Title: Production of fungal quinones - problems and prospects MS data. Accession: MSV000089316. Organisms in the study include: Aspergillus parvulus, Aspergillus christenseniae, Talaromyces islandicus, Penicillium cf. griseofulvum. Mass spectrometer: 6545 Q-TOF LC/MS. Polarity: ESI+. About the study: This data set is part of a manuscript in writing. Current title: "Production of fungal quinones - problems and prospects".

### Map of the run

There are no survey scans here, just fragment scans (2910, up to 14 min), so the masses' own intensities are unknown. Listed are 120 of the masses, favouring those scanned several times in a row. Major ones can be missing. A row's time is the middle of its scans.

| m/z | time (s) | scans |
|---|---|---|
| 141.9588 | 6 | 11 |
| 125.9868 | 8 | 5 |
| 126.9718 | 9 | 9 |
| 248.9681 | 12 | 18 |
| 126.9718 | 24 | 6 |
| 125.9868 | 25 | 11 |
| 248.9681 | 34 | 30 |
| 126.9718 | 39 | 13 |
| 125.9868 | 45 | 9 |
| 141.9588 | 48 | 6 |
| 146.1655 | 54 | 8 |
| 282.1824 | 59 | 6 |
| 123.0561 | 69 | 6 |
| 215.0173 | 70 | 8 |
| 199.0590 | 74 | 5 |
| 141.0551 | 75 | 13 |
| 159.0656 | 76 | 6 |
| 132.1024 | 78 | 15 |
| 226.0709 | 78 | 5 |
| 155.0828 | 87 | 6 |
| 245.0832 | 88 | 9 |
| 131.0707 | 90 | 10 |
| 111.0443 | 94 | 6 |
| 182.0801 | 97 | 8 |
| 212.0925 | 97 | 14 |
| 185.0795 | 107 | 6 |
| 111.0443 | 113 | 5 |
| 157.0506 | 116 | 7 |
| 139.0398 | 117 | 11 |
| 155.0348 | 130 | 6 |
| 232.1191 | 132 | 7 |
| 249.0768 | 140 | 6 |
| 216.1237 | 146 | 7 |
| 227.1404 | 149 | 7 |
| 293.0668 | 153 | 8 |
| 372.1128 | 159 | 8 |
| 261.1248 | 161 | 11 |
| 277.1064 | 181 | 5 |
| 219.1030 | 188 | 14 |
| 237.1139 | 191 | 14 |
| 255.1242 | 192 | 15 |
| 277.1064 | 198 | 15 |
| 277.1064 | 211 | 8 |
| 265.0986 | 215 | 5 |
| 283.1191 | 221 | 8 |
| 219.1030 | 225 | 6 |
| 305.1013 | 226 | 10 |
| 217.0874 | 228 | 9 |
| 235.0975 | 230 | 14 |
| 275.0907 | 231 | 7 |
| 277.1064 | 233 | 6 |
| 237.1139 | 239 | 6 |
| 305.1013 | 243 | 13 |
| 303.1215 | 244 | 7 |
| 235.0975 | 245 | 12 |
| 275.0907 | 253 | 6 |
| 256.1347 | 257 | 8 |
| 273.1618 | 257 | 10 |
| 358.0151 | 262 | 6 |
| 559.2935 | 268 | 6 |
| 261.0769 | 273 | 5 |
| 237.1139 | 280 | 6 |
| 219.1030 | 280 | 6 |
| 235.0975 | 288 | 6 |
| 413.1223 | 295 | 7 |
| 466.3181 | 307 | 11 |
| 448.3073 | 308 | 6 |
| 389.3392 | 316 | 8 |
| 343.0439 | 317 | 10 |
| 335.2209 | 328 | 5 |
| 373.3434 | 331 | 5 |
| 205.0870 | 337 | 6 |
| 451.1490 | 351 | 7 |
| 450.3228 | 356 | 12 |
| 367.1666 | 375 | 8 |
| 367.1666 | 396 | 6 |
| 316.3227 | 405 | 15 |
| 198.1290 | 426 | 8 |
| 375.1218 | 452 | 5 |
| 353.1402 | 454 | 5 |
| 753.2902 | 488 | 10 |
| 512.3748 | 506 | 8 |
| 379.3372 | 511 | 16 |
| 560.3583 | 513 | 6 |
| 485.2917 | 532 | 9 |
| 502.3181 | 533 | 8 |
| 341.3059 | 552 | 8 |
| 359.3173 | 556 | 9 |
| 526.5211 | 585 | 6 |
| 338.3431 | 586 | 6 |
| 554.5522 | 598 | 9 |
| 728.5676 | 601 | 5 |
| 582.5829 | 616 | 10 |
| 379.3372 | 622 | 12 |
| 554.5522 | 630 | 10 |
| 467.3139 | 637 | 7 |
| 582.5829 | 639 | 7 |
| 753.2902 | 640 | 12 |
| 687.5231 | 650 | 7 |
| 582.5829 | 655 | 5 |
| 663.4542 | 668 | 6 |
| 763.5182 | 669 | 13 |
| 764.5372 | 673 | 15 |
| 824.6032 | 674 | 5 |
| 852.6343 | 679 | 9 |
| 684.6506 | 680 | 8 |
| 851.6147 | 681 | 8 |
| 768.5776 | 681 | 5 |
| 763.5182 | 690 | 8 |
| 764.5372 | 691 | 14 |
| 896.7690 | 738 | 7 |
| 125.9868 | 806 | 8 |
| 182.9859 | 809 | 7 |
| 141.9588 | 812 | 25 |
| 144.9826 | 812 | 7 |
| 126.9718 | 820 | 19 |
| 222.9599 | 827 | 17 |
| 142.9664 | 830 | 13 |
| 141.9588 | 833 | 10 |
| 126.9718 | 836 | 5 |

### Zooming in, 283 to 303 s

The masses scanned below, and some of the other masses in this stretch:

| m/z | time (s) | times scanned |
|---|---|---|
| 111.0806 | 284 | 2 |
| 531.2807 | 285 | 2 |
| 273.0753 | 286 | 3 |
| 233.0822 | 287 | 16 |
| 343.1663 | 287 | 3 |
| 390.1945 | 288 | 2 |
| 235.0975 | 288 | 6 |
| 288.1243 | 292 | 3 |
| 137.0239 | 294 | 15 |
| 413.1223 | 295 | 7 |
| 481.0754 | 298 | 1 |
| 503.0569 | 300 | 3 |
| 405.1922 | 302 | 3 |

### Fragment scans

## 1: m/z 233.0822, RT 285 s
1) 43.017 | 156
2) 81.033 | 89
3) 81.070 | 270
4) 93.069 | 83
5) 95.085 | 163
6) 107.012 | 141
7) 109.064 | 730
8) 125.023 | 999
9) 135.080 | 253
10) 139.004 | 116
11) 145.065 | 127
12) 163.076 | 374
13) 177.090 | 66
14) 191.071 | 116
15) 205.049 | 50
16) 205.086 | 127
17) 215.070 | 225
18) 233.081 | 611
The ion is C13H13O4+.
Fragment ions: 233.081 = precursor; 215.070 = C13H11O3+; 205.086 = C12H13O3+; 205.049 = C11H9O4+; 177.090 = C11H13O2+; 145.065 = C10H9O+; 135.080 = C9H11O+; 125.023 = C6H5O3+; 109.064 = C7H9O+; 93.069 = C7H9+; 81.070 = C6H9+; 81.033 = C5H5O+; 43.017 = C2H3O+

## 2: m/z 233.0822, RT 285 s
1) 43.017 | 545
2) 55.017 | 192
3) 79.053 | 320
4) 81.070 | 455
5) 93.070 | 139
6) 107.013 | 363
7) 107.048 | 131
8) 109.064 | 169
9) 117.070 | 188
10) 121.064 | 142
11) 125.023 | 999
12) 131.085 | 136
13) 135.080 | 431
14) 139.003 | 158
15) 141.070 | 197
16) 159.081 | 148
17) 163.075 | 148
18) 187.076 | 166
Likely formula C13H12O4 ([M+H]+, ion C13H13O4+).
Fragment ions: 163.075 = C10H11O2+; 159.081 = C11H11O+; 141.070 = C11H9+; 135.080 = C9H11O+; 131.085 = C10H11+; 125.023 = C6H5O3+; 121.064 = C8H9O+; 117.070 = C9H9+; 109.064 = C7H9O+; 93.070 = C7H9+; 81.070 = C6H9+; 79.053 = C6H7+; 55.017 = C3H3O+; 43.017 = C2H3O+

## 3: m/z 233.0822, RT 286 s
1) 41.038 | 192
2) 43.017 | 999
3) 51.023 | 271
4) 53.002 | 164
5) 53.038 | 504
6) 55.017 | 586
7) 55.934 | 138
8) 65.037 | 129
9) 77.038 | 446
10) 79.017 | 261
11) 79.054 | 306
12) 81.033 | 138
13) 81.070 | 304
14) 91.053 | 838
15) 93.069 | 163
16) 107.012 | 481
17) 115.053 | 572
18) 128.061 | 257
The ion is C13H13O4+.
Fragment ions: 128.061 = C10H8+•; 115.053 = C9H7+; 93.069 = C7H9+; 91.053 = C7H7+; 81.070 = C6H9+; 81.033 = C5H5O+; 79.054 = C6H7+; 79.017 = C5H3O+; 77.038 = C6H5+; 55.017 = C3H3O+; 53.038 = C4H5+; 53.002 = C3HO+; 51.023 = C4H3+; 43.017 = C2H3O+; 41.038 = C3H5+

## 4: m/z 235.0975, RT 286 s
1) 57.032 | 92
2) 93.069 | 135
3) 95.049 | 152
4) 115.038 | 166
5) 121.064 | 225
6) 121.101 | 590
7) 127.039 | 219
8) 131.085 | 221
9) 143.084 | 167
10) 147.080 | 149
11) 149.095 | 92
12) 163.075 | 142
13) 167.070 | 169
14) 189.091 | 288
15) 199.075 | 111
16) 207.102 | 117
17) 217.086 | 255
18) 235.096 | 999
Likely formula C13H14O4 ([M+H]+, ion C13H15O4+).
Possible structures for C13H14O4 [M+H]+ (probability): 0.14 CC1OC(=O)C2=C1OC1C=CCC(C)(C1)C2=O; 0.86 not listed
Fragment ions: 235.096 = precursor; 217.086 = C13H13O3+; 199.075 = C13H11O2+; 189.091 = C12H13O2+; 167.070 = C9H11O3+; 163.075 = C10H11O2+; 149.095 = C10H13O+; 147.080 = C10H11O+; 131.085 = C10H11+; 127.039 = C6H7O3+; 121.101 = C9H13+; 121.064 = C8H9O+; 115.038 = C5H7O3+; 95.049 = C6H7O+; 93.069 = C7H9+; 57.032 = C3H5O+

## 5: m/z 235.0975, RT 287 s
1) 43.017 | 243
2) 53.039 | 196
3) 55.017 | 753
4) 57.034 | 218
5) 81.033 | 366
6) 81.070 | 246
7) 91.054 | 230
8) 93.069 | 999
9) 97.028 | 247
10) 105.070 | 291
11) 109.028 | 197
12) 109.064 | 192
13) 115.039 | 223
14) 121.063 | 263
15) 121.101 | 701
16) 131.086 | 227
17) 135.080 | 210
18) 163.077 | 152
The ion is C13H15O4+.
Fragment ions: 135.080 = C9H11O+; 131.086 = C10H11+; 121.101 = C9H13+; 121.063 = C8H9O+; 115.039 = C5H7O3+; 109.064 = C7H9O+; 109.028 = C6H5O2+; 105.070 = C8H9+; 97.028 = C5H5O2+; 93.069 = C7H9+; 91.054 = C7H7+; 81.070 = C6H9+; 81.033 = C5H5O+; 57.034 = C3H5O+; 55.017 = C3H3O+; 53.039 = C4H5+; 43.017 = C2H3O+

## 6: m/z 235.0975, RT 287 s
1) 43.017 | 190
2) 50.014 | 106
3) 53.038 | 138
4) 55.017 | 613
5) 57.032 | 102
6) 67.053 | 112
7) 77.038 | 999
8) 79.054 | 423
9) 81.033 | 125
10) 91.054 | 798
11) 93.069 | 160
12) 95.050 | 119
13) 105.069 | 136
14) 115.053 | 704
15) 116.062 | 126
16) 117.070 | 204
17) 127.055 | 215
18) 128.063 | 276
The ion is C13H15O4+.
Fragment ions: 128.063 = C10H8+•; 127.055 = C10H7+; 117.070 = C9H9+; 116.062 = C9H8+•; 115.053 = C9H7+; 105.069 = C8H9+; 95.050 = C6H7O+; 93.069 = C7H9+; 91.054 = C7H7+; 81.033 = C5H5O+; 79.054 = C6H7+; 77.038 = C6H5+; 67.053 = C5H7+; 57.032 = C3H5O+; 55.017 = C3H3O+; 53.038 = C4H5+; 43.017 = C2H3O+

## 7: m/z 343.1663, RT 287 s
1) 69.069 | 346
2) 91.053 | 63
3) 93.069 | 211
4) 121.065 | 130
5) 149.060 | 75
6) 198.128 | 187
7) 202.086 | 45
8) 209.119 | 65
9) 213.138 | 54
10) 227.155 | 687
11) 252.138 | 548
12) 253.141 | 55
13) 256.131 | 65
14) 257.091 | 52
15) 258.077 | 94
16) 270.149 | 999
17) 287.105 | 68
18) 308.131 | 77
Likely formula C19H22N2O4 ([M+H]+, ion C19H23N2O4+).
Fragment ions: 270.149 = C17H20NO2+; 257.091 = C14H13N2O3+; 256.131 = C16H18NO2+; 252.138 = C17H18NO+; 227.155 = C15H19N2+; 213.138 = C14H17N2+; 202.086 = C12H12NO2+; 198.128 = C14H16N+; 149.060 = C9H9O2+; 121.065 = C8H9O+; 93.069 = C7H9+; 69.069 = C5H9+

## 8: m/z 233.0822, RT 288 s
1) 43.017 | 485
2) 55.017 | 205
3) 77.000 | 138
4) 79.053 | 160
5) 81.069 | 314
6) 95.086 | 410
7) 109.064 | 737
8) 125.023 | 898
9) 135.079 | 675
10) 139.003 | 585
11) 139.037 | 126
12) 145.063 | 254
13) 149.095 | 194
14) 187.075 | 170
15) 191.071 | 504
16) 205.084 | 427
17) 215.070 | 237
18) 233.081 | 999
The ion is C13H13O4+.
Fragment ions: 233.081 = precursor; 215.070 = C13H11O3+; 187.075 = C12H11O2+; 149.095 = C10H13O+; 135.079 = C9H11O+; 125.023 = C6H5O3+; 109.064 = C7H9O+; 81.069 = C6H9+; 79.053 = C6H7+; 55.017 = C3H3O+; 43.017 = C2H3O+

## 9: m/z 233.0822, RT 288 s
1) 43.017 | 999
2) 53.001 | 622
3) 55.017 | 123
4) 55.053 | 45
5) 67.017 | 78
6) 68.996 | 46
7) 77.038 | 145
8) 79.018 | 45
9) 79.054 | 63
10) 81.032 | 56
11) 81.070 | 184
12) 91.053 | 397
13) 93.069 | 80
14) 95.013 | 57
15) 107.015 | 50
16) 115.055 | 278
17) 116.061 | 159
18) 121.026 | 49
The ion is C13H13O4+.
Fragment ions: 116.061 = C9H8+•; 95.013 = C5H3O2+; 93.069 = C7H9+; 81.070 = C6H9+; 81.032 = C5H5O+; 79.054 = C6H7+; 79.018 = C5H3O+; 77.038 = C6H5+; 68.996 = C3HO2+; 67.017 = C4H3O+; 55.017 = C3H3O+; 53.001 = C3HO+; 43.017 = C2H3O+

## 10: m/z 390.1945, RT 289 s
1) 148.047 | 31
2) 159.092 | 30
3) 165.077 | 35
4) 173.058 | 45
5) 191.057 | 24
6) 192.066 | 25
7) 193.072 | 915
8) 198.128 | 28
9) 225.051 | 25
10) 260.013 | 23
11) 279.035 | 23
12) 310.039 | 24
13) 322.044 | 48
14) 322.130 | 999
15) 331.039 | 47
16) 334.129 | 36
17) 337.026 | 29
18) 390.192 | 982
[M+H]+ of Roquefortine C (C22H23N5O2); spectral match. C=CC(C)(C)C12CC3C(=O)NC(=Cc4cnc[nH]4)C(=O)N3C1Nc1ccccc12. Belongs to Organoheterocyclic compounds > Indoles and derivatives.
Fragment ions: 390.192 = precursor; 334.129 = C18H16N5O2+; 322.130 = C17H16N5O2+; 193.072 = C8H9N4O2+; 191.057 = C8H7N4O2+

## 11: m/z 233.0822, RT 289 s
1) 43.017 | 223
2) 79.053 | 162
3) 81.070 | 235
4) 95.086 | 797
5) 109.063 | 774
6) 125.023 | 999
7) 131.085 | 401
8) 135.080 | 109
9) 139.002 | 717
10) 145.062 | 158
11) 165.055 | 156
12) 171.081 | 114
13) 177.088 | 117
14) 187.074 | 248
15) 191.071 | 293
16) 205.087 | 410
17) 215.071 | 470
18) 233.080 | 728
The ion is C13H13O4+.
Fragment ions: 233.080 = precursor; 215.071 = C13H11O3+; 187.074 = C12H11O2+; 171.081 = C12H11O+; 165.055 = C9H9O3+; 135.080 = C9H11O+; 131.085 = C10H11+; 125.023 = C6H5O3+; 81.070 = C6H9+; 79.053 = C6H7+; 43.017 = C2H3O+

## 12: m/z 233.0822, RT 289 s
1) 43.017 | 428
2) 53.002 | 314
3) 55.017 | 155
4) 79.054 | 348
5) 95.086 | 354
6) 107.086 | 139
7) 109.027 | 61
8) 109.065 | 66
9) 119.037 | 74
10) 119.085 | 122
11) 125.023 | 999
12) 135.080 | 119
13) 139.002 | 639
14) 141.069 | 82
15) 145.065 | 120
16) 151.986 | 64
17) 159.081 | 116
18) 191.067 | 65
Ion formula probably C13H13O4+.
Fragment ions: 145.065 = C10H9O+; 141.069 = C11H9+; 135.080 = C9H11O+; 125.023 = C6H5O3+; 119.085 = C9H11+; 109.065 = C7H9O+; 79.054 = C6H7+; 55.017 = C3H3O+; 53.002 = C3HO+; 43.017 = C2H3O+

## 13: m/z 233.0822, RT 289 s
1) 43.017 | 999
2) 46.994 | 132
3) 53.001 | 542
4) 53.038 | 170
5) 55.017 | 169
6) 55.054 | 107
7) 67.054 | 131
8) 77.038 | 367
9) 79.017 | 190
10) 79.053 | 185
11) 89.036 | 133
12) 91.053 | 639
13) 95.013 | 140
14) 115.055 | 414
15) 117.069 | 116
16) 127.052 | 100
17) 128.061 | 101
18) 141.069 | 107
The ion is C13H13O4+.
Fragment ions: 141.069 = C11H9+; 128.061 = C10H8+•; 117.069 = C9H9+; 115.055 = C9H7+; 95.013 = C5H3O2+; 91.053 = C7H7+; 79.053 = C6H7+; 79.017 = C5H3O+; 77.038 = C6H5+; 67.054 = C5H7+; 55.054 = C4H7+; 55.017 = C3H3O+; 53.038 = C4H5+; 53.001 = C3HO+; 43.017 = C2H3O+

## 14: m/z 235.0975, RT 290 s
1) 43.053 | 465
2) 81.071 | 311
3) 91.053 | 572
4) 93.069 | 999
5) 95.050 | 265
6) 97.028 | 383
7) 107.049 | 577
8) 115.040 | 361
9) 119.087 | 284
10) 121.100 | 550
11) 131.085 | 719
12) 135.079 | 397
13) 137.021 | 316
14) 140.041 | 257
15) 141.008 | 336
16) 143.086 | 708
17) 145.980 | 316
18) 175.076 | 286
The ion is C13H15O4+.
Possible structures for C13H14O4 [M+H]+ (probability): 0.10 C=C1CCC23CC=CC2OC(=O)C13C(=O)OC; 0.10 9-Deoxygoniopypyrone, O=C1CC2CC(O1)C(O)C(c1ccccc1)O2; 0.80 not listed
Fragment ions: 143.086 = C11H11+; 131.085 = C10H11+; 121.100 = C9H13+; 115.040 = C5H7O3+; 107.049 = C7H7O+; 97.028 = C5H5O2+; 95.050 = C6H7O+; 93.069 = C7H9+; 81.071 = C6H9+; 43.053 = C3H7+

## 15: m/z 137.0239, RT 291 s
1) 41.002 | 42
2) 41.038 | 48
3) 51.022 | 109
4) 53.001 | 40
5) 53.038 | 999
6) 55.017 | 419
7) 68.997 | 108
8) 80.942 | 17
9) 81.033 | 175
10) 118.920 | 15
The ion is C7H5O3+.
Fragment ions: 81.033 = C5H5O+; 68.997 = C3HO2+; 55.017 = C3H3O+; 53.038 = C4H5+; 53.001 = C3HO+; 51.022 = C4H3+; 41.002 = C2HO+

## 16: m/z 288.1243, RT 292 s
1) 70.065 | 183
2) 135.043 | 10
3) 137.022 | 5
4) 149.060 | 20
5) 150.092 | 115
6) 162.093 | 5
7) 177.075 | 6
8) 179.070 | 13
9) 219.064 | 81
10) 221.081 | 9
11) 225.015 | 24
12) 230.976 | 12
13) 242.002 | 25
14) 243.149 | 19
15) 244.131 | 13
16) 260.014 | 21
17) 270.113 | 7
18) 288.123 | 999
Ion formula probably C16H18NO4+.
Fragment ions: 288.123 = precursor; 219.064 = C12H11O4+; 179.070 = C10H11O3+; 150.092 = C9H12NO+; 149.060 = C9H9O2+; 135.043 = C8H7O2+; 70.065 = C4H8N+

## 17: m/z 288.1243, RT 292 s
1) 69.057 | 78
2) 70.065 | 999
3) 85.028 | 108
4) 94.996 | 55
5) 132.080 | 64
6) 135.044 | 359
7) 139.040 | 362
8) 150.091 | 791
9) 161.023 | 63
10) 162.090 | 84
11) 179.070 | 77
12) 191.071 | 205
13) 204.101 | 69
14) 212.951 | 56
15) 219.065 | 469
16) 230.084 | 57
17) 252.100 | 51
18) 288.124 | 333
Likely formula C16H17NO4 ([M+H]+, ion C16H18NO4+).
Fragment ions: 288.124 = precursor; 252.100 = C16H14NO2+; 219.065 = C12H11O4+; 204.101 = C12H14NO2+; 179.070 = C10H11O3+; 162.090 = C10H12NO+; 161.023 = C9H5O3+; 150.091 = C9H12NO+; 135.044 = C8H7O2+; 132.080 = C9H10N+; 85.028 = C4H5O2+; 70.065 = C4H8N+

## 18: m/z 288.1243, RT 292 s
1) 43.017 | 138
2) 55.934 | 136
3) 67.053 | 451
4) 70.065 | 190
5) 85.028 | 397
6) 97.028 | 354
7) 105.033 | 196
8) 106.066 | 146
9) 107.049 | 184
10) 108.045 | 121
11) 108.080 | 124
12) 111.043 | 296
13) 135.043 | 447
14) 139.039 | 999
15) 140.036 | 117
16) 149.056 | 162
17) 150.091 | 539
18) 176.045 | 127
Likely formula C16H17NO4 ([M+H]+, ion C16H18NO4+).
Fragment ions: 176.045 = C10H8O3+•; 150.091 = C9H12NO+; 139.039 = C7H7O3+; 135.043 = C8H7O2+; 111.043 = C6H7O2+; 108.080 = C7H10N+; 108.045 = C6H6NO+; 107.049 = C7H7O+; 105.033 = C7H5O+; 97.028 = C5H5O2+; 85.028 = C4H5O2+; 70.065 = C4H8N+; 67.053 = C5H7+; 43.017 = C2H3O+

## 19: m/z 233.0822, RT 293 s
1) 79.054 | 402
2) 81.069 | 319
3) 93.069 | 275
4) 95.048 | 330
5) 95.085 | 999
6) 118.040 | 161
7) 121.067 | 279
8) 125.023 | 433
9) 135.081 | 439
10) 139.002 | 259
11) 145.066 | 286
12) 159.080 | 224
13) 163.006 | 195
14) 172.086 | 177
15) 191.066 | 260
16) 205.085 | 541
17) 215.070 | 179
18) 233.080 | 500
The ion is C13H13O4+.
Fragment ions: 233.080 = precursor; 215.070 = C13H11O3+; 205.085 = C12H13O3+; 159.080 = C11H11O+; 125.023 = C6H5O3+; 118.040 = C8H6O+•; 93.069 = C7H9+; 81.069 = C6H9+; 79.054 = C6H7+

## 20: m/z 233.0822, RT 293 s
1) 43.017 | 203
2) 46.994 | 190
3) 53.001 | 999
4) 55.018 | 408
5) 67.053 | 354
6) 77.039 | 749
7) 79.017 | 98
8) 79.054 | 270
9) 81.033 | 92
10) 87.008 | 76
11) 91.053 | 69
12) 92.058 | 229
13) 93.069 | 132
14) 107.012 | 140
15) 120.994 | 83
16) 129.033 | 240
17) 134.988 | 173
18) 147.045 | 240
Ion formula probably C13H13O4+.
Fragment ions: 129.033 = C9H5O+; 93.069 = C7H9+; 87.008 = C3H3O3+; 81.033 = C5H5O+; 79.054 = C6H7+; 79.017 = C5H3O+; 77.039 = C6H5+; 67.053 = C5H7+; 55.018 = C3H3O+; 53.001 = C3HO+; 43.017 = C2H3O+

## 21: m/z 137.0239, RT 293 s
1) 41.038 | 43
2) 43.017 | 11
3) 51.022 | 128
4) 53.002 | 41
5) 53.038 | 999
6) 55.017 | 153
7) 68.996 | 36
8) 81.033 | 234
The ion is C7H5O3+.
Fragment ions: 81.033 = C5H5O+; 55.017 = C3H3O+; 53.038 = C4H5+; 53.002 = C3HO+; 51.022 = C4H3+

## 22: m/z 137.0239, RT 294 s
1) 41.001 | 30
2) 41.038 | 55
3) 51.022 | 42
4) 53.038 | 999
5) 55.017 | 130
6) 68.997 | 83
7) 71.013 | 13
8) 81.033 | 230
The ion is C7H5O3+.
Fragment ions: 81.033 = C5H5O+; 68.997 = C3HO2+; 55.017 = C3H3O+; 53.038 = C4H5+; 51.022 = C4H3+

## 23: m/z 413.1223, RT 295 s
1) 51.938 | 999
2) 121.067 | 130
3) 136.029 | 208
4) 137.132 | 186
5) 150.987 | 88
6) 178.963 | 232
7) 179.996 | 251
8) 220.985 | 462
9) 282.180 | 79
Ion formula probably C20H22NaO8+. A better scan would help confirm this. Much of the strong signal is not assigned to this ion.

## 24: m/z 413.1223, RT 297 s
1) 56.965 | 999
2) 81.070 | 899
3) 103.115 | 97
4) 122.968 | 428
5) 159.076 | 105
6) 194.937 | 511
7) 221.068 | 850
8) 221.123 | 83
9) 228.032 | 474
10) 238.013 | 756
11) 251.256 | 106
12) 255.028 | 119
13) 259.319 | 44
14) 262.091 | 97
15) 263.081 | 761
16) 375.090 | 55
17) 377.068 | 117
Ion formula probably C20H22NaO8+. A better scan would help confirm this. Much of the strong signal is not assigned to this ion.

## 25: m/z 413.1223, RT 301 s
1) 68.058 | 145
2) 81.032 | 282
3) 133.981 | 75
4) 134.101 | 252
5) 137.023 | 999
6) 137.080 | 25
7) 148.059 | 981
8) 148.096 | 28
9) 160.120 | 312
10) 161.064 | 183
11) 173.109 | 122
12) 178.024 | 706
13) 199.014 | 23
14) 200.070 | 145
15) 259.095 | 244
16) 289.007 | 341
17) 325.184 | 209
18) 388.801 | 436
Ion formula probably C20H22NaO8+. A better scan would help confirm this.

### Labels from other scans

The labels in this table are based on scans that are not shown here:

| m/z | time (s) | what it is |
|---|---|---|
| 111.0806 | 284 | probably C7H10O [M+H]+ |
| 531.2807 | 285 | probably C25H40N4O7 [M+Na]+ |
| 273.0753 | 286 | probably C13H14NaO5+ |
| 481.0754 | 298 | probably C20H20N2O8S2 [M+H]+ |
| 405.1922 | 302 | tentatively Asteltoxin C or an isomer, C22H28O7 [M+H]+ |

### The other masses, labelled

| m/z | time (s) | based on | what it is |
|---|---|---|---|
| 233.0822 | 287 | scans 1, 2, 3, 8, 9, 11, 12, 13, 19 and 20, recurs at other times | probably C13H12O4 [M+H]+ (perhaps background, or a peak's tail) |
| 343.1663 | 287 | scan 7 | probably C19H22N2O4 [M+H]+ |
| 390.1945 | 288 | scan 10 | putatively Roquefortine C, C22H23N5O2 [M+H]+ |
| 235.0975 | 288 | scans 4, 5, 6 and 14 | probably C13H14O4 [M+H]+ |
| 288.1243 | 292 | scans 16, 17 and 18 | probably C16H17NO4 [M+H]+ |
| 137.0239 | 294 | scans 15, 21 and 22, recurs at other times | C7H5O3+ (perhaps background, or a peak's tail) |
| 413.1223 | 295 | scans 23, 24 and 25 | tentatively C20H22NaO8+ (the spectrum may be mixed) |
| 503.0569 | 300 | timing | probably [M+Na]+ of the molecule that gives 481.0754 (C20H20N2O8S2) |

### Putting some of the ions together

- At 298 s, 2 masses probably come from one molecule, C20H20N2O8S2: 481.0754 [M+H]+ and 503.0569 [M+Na]+.